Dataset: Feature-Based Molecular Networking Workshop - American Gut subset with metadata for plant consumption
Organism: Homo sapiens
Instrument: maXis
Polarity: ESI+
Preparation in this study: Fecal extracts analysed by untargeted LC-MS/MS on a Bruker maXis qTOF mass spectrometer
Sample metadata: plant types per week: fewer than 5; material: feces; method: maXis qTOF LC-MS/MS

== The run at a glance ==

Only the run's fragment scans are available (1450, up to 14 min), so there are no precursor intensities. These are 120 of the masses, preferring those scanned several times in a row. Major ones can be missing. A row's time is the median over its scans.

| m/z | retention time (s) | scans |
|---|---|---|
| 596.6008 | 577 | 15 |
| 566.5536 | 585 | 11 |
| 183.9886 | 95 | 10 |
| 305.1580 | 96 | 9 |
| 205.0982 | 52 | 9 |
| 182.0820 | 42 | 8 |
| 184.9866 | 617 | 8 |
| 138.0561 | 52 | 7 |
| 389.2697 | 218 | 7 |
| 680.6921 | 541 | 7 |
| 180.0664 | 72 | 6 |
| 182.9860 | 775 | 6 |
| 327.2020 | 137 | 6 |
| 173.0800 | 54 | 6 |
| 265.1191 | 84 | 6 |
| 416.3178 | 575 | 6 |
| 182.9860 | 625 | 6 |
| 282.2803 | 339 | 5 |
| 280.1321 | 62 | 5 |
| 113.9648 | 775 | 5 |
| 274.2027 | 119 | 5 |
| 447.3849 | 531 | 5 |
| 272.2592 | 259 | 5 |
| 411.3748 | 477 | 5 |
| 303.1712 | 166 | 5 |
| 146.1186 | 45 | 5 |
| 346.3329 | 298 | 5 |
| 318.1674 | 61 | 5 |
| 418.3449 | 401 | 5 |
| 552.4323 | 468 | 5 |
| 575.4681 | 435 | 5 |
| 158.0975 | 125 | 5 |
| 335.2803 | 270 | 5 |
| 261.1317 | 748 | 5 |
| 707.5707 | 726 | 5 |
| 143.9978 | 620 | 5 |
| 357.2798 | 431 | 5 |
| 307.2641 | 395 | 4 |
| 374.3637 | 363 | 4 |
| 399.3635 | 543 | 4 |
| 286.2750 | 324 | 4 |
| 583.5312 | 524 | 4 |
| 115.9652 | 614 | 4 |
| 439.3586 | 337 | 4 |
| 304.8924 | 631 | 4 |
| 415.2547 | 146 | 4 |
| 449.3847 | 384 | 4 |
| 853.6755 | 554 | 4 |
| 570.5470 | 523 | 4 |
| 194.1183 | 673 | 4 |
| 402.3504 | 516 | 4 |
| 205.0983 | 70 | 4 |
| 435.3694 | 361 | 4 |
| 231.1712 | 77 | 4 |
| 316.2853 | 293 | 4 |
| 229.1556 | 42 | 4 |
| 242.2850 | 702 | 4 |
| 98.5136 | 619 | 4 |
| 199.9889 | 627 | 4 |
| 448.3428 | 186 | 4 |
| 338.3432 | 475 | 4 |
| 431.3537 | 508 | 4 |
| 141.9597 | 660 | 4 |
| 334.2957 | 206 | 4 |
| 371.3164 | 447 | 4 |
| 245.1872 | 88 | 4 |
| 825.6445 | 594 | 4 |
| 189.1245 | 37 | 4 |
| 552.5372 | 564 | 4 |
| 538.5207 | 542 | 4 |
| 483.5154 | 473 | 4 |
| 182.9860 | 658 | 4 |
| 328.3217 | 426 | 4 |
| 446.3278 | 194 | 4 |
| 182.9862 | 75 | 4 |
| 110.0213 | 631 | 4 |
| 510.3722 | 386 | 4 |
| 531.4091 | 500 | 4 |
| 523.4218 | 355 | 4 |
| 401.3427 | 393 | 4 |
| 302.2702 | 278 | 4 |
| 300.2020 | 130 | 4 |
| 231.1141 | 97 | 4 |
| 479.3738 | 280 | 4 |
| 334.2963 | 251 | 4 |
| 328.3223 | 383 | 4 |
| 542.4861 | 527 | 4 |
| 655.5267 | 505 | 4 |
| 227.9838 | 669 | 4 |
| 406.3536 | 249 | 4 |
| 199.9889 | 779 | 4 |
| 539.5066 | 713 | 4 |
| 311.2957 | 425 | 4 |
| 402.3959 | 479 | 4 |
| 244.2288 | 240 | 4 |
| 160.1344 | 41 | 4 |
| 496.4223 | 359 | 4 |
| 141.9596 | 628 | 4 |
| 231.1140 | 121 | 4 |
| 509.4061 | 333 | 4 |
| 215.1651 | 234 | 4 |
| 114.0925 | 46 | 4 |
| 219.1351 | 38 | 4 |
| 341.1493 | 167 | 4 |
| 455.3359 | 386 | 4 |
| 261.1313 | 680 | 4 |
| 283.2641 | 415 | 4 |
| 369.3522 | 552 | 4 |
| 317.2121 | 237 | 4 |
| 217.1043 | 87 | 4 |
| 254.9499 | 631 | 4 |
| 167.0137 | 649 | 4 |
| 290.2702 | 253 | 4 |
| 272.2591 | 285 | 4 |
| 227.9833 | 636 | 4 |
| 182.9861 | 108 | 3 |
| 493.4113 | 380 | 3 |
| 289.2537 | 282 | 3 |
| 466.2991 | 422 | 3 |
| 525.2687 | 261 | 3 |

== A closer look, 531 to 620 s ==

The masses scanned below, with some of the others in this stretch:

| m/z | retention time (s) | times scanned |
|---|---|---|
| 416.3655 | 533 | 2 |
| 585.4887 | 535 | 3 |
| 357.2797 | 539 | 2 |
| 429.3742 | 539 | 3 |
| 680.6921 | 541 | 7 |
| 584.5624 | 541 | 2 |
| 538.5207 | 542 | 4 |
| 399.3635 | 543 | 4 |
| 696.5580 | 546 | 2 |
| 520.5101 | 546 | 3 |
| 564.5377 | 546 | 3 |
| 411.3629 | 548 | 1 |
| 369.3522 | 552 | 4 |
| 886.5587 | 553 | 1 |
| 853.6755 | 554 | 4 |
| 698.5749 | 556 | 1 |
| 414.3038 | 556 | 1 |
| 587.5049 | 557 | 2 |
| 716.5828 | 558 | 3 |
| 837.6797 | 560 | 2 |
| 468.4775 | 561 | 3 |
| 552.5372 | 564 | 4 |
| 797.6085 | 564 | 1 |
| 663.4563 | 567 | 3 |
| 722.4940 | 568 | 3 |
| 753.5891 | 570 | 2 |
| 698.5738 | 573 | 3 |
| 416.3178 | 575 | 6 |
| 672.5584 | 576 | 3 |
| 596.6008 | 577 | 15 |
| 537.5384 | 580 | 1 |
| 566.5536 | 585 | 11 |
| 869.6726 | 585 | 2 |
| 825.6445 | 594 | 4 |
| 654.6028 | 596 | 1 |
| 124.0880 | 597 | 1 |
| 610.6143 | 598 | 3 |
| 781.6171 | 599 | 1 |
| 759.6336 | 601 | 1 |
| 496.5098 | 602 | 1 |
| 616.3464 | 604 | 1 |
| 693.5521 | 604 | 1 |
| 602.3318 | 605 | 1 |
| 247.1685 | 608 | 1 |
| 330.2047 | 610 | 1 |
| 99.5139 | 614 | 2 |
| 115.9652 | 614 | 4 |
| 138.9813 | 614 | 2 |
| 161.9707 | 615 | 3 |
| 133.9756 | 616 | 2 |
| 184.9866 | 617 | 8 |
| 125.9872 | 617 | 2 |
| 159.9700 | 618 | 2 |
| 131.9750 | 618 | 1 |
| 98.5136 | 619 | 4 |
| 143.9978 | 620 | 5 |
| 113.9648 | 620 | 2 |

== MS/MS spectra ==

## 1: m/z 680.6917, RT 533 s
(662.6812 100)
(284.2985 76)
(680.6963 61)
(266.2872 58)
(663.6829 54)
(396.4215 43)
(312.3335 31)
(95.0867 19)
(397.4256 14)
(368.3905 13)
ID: Neutral losses: H2O to 662.6812. By mass alone: 95.0867 C7H11+.

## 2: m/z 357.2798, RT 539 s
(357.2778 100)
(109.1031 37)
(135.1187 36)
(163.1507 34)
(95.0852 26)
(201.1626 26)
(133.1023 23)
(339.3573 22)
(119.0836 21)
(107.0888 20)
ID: By mass alone: 133.1023 C10H13+, 95.0852 C7H11+.

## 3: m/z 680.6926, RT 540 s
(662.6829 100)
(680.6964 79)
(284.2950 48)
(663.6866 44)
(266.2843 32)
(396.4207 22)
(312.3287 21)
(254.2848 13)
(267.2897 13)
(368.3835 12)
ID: Likely formula C44H89NO3 ([M+H]+, ion C44H90NO3+).
Annotated peaks: 680.6964: C44H90NO3+ precursor; 662.6829: C44H88NO2+ (loss of H2O); 396.4207: C26H54NO+; 312.3287: C20H42NO+; 284.2950: C18H38NO+; 266.2843: C18H36N+; 254.2848: C17H36N+

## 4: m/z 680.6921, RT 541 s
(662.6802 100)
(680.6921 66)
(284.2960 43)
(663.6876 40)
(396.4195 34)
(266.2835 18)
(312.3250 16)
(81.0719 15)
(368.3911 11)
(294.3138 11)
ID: Ion formula probably C44H90NO3+. A better scan would help confirm this.

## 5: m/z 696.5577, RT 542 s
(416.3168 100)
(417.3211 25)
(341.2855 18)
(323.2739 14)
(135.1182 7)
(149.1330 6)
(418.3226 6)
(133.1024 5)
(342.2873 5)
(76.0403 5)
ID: Likely CCCCCC=CCC=CCCCCCCCC(=O)OC1CCC2(C)C(CCC3C2CCC2(C)C(C(C)CCC(=O)NCC(=O)O)CCC32)C1 or a close isomer (C44H73NO5, [M+H]+). Class: Steroids and steroid derivatives.
Annotated peaks: 416.3168: C26H42NO3+; 341.2855: C24H37O+; 323.2739: C24H35+; 149.1330: C11H17+; 135.1182: C10H15+; 133.1024: C10H13+; 76.0403: C2H6NO2+

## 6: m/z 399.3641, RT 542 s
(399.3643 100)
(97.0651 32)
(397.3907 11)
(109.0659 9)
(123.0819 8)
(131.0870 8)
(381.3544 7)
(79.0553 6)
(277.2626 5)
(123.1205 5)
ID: Likely formula C28H46O ([M+H]+, ion C28H47O+). Class: Steroids and steroid derivatives.
Annotated peaks: 399.3643: C28H47O+ precursor; 381.3544: C28H45+ (loss of H2O); 131.0870: C10H11+; 123.0819: C8H11O+; 109.0659: C7H9O+; 97.0651: C6H9O+; 79.0553: C6H7+
Chance of each structure for C28H46O [M+H]+: 21% CCC(C)CCCC(C)C1CCC2C3CCC4=CC(=O)CCC4(C)C3CCC12C; 6% campest-4-en-3-one, CC(C)C(C)CCC(C)C1CCC2C3CCC4=CC(=O)CCC4(C)C3CCC12C; 5% CC(C)CCCC(C)C1CCC2C3C(C)CC4=CC(=O)CCC4(C)C3CCC12C; 4% CCC(CCCC(C)C)C1CCC2C3CCC4=CC(=O)CCC4(C)C3CCC12C; 64% something else

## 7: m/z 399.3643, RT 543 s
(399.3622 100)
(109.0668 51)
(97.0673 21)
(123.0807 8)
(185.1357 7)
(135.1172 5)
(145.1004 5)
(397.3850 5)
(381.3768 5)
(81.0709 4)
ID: Likely formula C28H46O ([M+H]+, ion C28H47O+).

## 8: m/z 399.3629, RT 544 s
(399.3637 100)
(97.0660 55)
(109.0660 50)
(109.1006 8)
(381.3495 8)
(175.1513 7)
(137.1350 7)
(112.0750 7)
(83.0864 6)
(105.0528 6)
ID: Likely formula C28H46O ([M+H]+, ion C28H47O+). Class: Steroids and steroid derivatives.
Annotated peaks: 399.3637: C28H47O+ precursor; 109.0660: C7H9O+; 97.0660: C6H9O+; 83.0864: C6H11+
Chance of each structure for C28H46O [M+H]+: 31% CCC(C)CCCC(C)C1CCC2C3CCC4=CC(=O)CCC4(C)C3CCC12C; 11% campest-4-en-3-one, CC(C)C(C)CCC(C)C1CCC2C3CCC4=CC(=O)CCC4(C)C3CCC12C; 7% CCC(CCCC(C)C)C1CCC2C3CCC4=CC(=O)CCC4(C)C3CCC12C; 5% CC(C)CCCC(C)C1CCC2C3C(C)CC4=CC(=O)CCC4(C)C3CCC12C; 3% CCC(CCCC1CCC2C3CCC4=CC(=O)CCC4(C)C3CCC12C)C(C)C; 43% something else

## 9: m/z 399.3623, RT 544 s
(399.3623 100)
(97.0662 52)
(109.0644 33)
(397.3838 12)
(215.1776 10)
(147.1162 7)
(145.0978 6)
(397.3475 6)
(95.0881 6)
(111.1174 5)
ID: Likely formula C28H46O ([M+H]+, ion C28H47O+).
Annotated peaks: 399.3623: C28H47O+ precursor; 111.1174: C8H15+; 109.0644: C7H9O+; 97.0662: C6H9O+
Chance of each structure for C28H46O [M+H]+: 21% CCC(C)CCCC(C)C1CCC2C3CCC4=CC(=O)CCC4(C)C3CCC12C; 12% campest-4-en-3-one, CC(C)C(C)CCC(C)C1CCC2C3CCC4=CC(=O)CCC4(C)C3CCC12C; 67% something else

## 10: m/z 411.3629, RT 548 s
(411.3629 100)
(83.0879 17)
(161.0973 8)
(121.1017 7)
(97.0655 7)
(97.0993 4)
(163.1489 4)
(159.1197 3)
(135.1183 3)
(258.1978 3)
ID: Ion formula probably C29H47O+.

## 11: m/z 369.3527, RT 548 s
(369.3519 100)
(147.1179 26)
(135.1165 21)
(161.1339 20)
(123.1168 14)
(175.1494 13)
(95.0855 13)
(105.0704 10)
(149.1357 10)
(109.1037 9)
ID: Composition C27H45+; not identified further.

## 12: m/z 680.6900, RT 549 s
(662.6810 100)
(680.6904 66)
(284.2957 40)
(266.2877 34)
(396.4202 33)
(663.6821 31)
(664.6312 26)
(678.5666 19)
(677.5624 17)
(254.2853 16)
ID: Neutral losses: H2O to 662.6810.

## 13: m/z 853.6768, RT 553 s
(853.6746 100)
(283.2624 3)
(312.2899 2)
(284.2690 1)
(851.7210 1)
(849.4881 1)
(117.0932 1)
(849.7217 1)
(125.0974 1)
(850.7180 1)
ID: By mass alone: 125.0974 C8H13O+.

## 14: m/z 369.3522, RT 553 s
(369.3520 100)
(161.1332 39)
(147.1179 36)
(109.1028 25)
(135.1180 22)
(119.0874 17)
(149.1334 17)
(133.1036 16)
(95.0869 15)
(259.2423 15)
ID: Composition C27H45+; not identified further. Class: Steroids and steroid derivatives.
Annotated peaks: 369.3520: C27H45+ precursor; 259.2423: C19H31+; 161.1332: C12H17+; 149.1334: C11H17+; 147.1179: C11H15+; 135.1180: C10H15+; 109.1028: C8H13+; 95.0869: C7H11+

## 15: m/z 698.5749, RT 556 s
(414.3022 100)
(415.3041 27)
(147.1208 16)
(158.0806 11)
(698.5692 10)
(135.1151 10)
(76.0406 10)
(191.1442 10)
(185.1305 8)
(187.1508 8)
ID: Likely formula C44H75NO5 ([M+H]+, ion C44H76NO5+). A better scan would help confirm this.
Annotated peaks: 698.5692: C44H76NO5+ precursor; 414.3022: C26H40NO3+; 191.1442: C13H19O+; 76.0406: C2H6NO2+
Chance of each structure for C44H75NO5 [M+H]+: 46% CCCCCCCCC=CCCCCCCCC(=O)OC1CCC2(C)C(CCC3C2CCC2(C)C(C(C)CCC(=O)NCC(=O)O)CCC32)C1; 54% something else

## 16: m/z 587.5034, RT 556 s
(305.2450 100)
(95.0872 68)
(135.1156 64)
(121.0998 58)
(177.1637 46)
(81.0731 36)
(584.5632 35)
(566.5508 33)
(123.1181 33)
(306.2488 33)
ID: Ion formula probably C38H67O4+.

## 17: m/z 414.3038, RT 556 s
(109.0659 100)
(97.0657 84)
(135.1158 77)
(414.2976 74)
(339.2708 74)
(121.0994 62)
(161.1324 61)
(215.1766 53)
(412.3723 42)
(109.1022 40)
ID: Ion formula probably C26H40NO3+. This spectrum alone may not be enough to confirm it.

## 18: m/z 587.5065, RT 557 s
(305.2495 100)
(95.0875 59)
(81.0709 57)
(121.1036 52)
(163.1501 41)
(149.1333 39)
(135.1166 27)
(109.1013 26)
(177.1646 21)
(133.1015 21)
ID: Ion formula probably C38H67O4+.
Annotated peaks: 305.2495: C20H33O2+; 177.1646: C13H21+; 149.1333: C11H17+; 135.1166: C10H15+; 133.1015: C10H13+; 109.1013: C8H13+; 81.0709: C6H9+

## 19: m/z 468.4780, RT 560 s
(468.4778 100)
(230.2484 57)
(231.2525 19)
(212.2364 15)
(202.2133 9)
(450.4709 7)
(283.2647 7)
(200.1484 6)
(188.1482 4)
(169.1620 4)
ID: Ion formula probably C30H62NO2+.
Annotated peaks: 468.4778: C30H62NO2+ precursor; 450.4709: C30H60NO+ (loss of H2O); 283.2647: C18H35O2+; 230.2484: C14H32NO+

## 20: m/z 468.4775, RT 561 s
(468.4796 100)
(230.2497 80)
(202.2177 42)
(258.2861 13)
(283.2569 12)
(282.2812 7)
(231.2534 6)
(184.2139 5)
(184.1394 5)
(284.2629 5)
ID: Ion formula probably C30H62NO2+.
Annotated peaks: 468.4796: C30H62NO2+ precursor; 282.2812: C18H36NO+; 230.2497: C14H32NO+; 202.2177: C12H28NO+

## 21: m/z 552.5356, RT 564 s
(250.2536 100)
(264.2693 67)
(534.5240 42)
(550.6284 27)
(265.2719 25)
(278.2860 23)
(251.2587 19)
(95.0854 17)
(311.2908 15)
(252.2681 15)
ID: Likely formula C35H69NO3 ([M+H]+, ion C35H70NO3+). Class: Sphingolipids.
Annotated peaks: 278.2860: C19H36N+; 264.2693: C18H34N+; 250.2536: C17H32N+; 95.0854: C7H11+

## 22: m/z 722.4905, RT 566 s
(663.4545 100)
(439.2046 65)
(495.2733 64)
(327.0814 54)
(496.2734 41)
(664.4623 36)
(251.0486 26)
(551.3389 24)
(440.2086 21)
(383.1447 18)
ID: Ion formula probably C44H69NO5P+.
Annotated peaks: 664.4623: C42H65O4P+•; 663.4545: C42H64O4P+ (loss of C2H5NO); 439.2046: C26H32O4P+; 251.0486: C12H12O4P+

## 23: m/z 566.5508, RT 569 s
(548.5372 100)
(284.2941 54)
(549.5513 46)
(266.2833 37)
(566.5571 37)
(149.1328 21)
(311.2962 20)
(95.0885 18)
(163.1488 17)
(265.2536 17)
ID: Composition C36H72NO3+; not identified further.

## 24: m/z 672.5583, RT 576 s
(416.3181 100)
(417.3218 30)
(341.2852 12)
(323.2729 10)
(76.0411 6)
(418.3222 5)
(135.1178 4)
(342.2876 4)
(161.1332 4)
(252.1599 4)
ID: Likely formula C42H73NO5 ([M+H]+, ion C42H74NO5+). A better scan would help confirm this.
Annotated peaks: 416.3181: C26H42NO3+; 341.2852: C24H37O+; 161.1332: C12H17+; 135.1178: C10H15+
Chance of each structure for C42H73NO5 [M+H]+: 34% CCCCCCCCCCCCCCCC(=O)OC1CCC2(C)C(CCC3C2CCC2(C)C(C(C)CCC(=O)NCC(=O)O)CCC32)C1; 66% something else

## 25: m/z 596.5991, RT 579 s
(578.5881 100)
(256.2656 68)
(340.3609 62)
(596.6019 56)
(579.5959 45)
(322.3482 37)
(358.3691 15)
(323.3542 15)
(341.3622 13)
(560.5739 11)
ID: A weak lead: Cer 38:0;O2, C38H77NO3, [M+H]+.
Annotated peaks: 596.6019: C38H78NO3+ precursor; 578.5881: C38H76NO2+ (loss of H2O); 358.3691: C22H48NO2+; 340.3609: C22H46NO+; 322.3482: C22H44N+; 256.2656: C16H34NO+

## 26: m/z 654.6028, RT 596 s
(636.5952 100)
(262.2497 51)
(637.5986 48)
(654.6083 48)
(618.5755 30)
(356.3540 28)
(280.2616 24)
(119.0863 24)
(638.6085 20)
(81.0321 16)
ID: Likely the lipid Cer 40:1;O4 (C40H79NO5, [M+H]+).

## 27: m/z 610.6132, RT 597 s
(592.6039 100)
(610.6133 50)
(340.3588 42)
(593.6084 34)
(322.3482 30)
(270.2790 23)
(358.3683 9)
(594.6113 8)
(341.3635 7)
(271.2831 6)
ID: Likely formula C39H79NO3 ([M+H]+, ion C39H80NO3+). Class: Sphingolipids.
Annotated peaks: 592.6039: C39H78NO2+ (loss of H2O); 358.3683: C22H48NO2+; 340.3588: C22H46NO+; 322.3482: C22H44N+

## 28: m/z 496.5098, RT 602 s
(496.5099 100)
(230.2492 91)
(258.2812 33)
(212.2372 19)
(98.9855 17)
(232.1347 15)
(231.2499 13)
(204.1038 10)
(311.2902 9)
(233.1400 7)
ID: Likely formula C32H65NO2 ([M+H]+, ion C32H66NO2+).
Annotated peaks: 496.5099: C32H66NO2+ precursor; 258.2812: C16H36NO+; 230.2492: C14H32NO+

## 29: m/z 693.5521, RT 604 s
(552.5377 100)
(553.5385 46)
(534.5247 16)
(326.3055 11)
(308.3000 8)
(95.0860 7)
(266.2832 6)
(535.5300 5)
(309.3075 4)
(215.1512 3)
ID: Likely the lipid PE-Cer 35:0;O3 (C37H77N2O7P, [M+H]+).
Annotated peaks: 552.5377: C35H70NO3+; 534.5247: C35H68NO2+; 326.3055: C20H40NO2+; 95.0860: C7H11+

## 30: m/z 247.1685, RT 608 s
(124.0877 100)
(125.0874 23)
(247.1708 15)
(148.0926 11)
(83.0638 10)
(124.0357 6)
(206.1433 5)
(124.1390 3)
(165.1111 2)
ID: Ion formula probably C12H19N6+. This spectrum alone may not be enough to confirm it.
Annotated peaks: 247.1708: C12H19N6+ precursor; 124.0877: C6H10N3+

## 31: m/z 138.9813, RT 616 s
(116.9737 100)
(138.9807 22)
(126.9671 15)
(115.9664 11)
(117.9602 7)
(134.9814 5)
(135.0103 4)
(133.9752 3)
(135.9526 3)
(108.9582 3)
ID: Likely inorganic or metal-containing ion.

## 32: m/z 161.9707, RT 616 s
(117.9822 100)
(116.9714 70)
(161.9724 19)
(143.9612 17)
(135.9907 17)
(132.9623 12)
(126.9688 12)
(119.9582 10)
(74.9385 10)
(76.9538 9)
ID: Likely inorganic or metal-containing ion.

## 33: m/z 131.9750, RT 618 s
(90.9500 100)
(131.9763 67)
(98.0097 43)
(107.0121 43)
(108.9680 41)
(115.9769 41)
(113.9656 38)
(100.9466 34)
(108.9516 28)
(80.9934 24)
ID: Ion formula probably C3H2NO3S+. May be an in-source fragment. Some main peaks are unassigned, so the spectrum may be mixed.

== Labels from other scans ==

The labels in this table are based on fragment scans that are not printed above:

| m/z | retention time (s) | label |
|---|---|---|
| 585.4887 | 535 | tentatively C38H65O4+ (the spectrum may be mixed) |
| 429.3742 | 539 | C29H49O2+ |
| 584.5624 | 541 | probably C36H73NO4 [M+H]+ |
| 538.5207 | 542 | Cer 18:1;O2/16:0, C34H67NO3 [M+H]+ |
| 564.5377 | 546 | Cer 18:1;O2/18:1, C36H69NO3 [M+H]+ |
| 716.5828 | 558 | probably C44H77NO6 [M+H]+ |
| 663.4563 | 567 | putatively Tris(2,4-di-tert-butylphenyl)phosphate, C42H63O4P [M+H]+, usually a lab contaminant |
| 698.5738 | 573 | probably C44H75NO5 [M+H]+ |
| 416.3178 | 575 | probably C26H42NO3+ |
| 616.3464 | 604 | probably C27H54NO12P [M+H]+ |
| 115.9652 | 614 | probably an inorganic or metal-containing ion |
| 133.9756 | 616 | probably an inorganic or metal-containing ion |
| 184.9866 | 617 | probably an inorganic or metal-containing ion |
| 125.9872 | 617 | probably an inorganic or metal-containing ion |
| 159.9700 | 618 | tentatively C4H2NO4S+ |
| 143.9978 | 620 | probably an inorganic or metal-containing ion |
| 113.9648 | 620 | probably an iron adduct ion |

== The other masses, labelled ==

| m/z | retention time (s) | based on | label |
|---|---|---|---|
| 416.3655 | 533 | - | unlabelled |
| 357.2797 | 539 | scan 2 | unlabelled |
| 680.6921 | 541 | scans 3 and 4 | probably C44H89NO3 [M+H]+ |
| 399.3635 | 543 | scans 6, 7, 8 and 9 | probably C28H46O [M+H]+ |
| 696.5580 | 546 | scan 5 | likely CCCCCC=CCC=CCCCCCCCC(=O)OC1CCC2(C)C(CCC3C2CCC2(C)C(C(C)CCC(=O)NCC(=O)O)CCC32)C1 or an isomer, C44H73NO5 [M+H]+ |
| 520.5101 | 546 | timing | probably [M+H-H2O]+ of the molecule that gives 538.5207 (Cer 18:1;O2/16:0) |
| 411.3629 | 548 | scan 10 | tentatively C29H47O+ |
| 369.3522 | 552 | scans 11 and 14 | probably C27H45+ |
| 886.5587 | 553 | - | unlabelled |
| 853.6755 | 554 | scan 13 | unlabelled |
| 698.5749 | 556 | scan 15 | probably C44H75NO5 [M+H]+ |
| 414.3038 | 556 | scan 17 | tentatively C26H40NO3+ |
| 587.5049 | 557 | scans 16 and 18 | tentatively C38H67O4+ |
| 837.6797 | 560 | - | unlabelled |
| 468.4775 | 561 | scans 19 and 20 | tentatively C30H62NO2+ |
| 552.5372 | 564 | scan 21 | probably C35H69NO3 [M+H]+ |
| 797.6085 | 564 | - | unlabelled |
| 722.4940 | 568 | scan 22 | tentatively C44H69NO5P+ |
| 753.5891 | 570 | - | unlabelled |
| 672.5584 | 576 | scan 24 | probably C42H73NO5 [M+H]+ |
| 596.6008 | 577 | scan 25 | tentatively Cer 38:0;O2, C38H77NO3 [M+H]+ |
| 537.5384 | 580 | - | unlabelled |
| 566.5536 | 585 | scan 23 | probably C36H72NO3+ |
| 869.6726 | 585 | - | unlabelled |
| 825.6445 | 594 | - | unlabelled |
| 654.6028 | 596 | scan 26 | likely Cer 40:1;O4, C40H79NO5 [M+H]+ |
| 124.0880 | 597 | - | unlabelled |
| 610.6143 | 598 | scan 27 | probably C39H79NO3 [M+H]+ |
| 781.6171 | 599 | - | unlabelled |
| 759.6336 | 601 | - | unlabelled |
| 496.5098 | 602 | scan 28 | probably C32H65NO2 [M+H]+ |
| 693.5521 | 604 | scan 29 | likely PE-Cer 35:0;O3, C37H77N2O7P [M+H]+ |
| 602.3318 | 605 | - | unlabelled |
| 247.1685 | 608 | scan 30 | tentatively C12H19N6+ |
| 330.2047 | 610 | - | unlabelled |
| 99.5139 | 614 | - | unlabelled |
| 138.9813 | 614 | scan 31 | probably an inorganic or metal-containing ion |
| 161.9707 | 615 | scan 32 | probably an inorganic or metal-containing ion |
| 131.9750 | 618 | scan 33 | tentatively C3H2NO3S+ (the spectrum may be mixed) |
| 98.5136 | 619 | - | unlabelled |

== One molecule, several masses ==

- At 542 s, 2 masses probably come from one molecule, Cer 18:1;O2/16:0 (C34H67NO3): 538.5207 [M+H]+ and 520.5101 [M+H-H2O]+.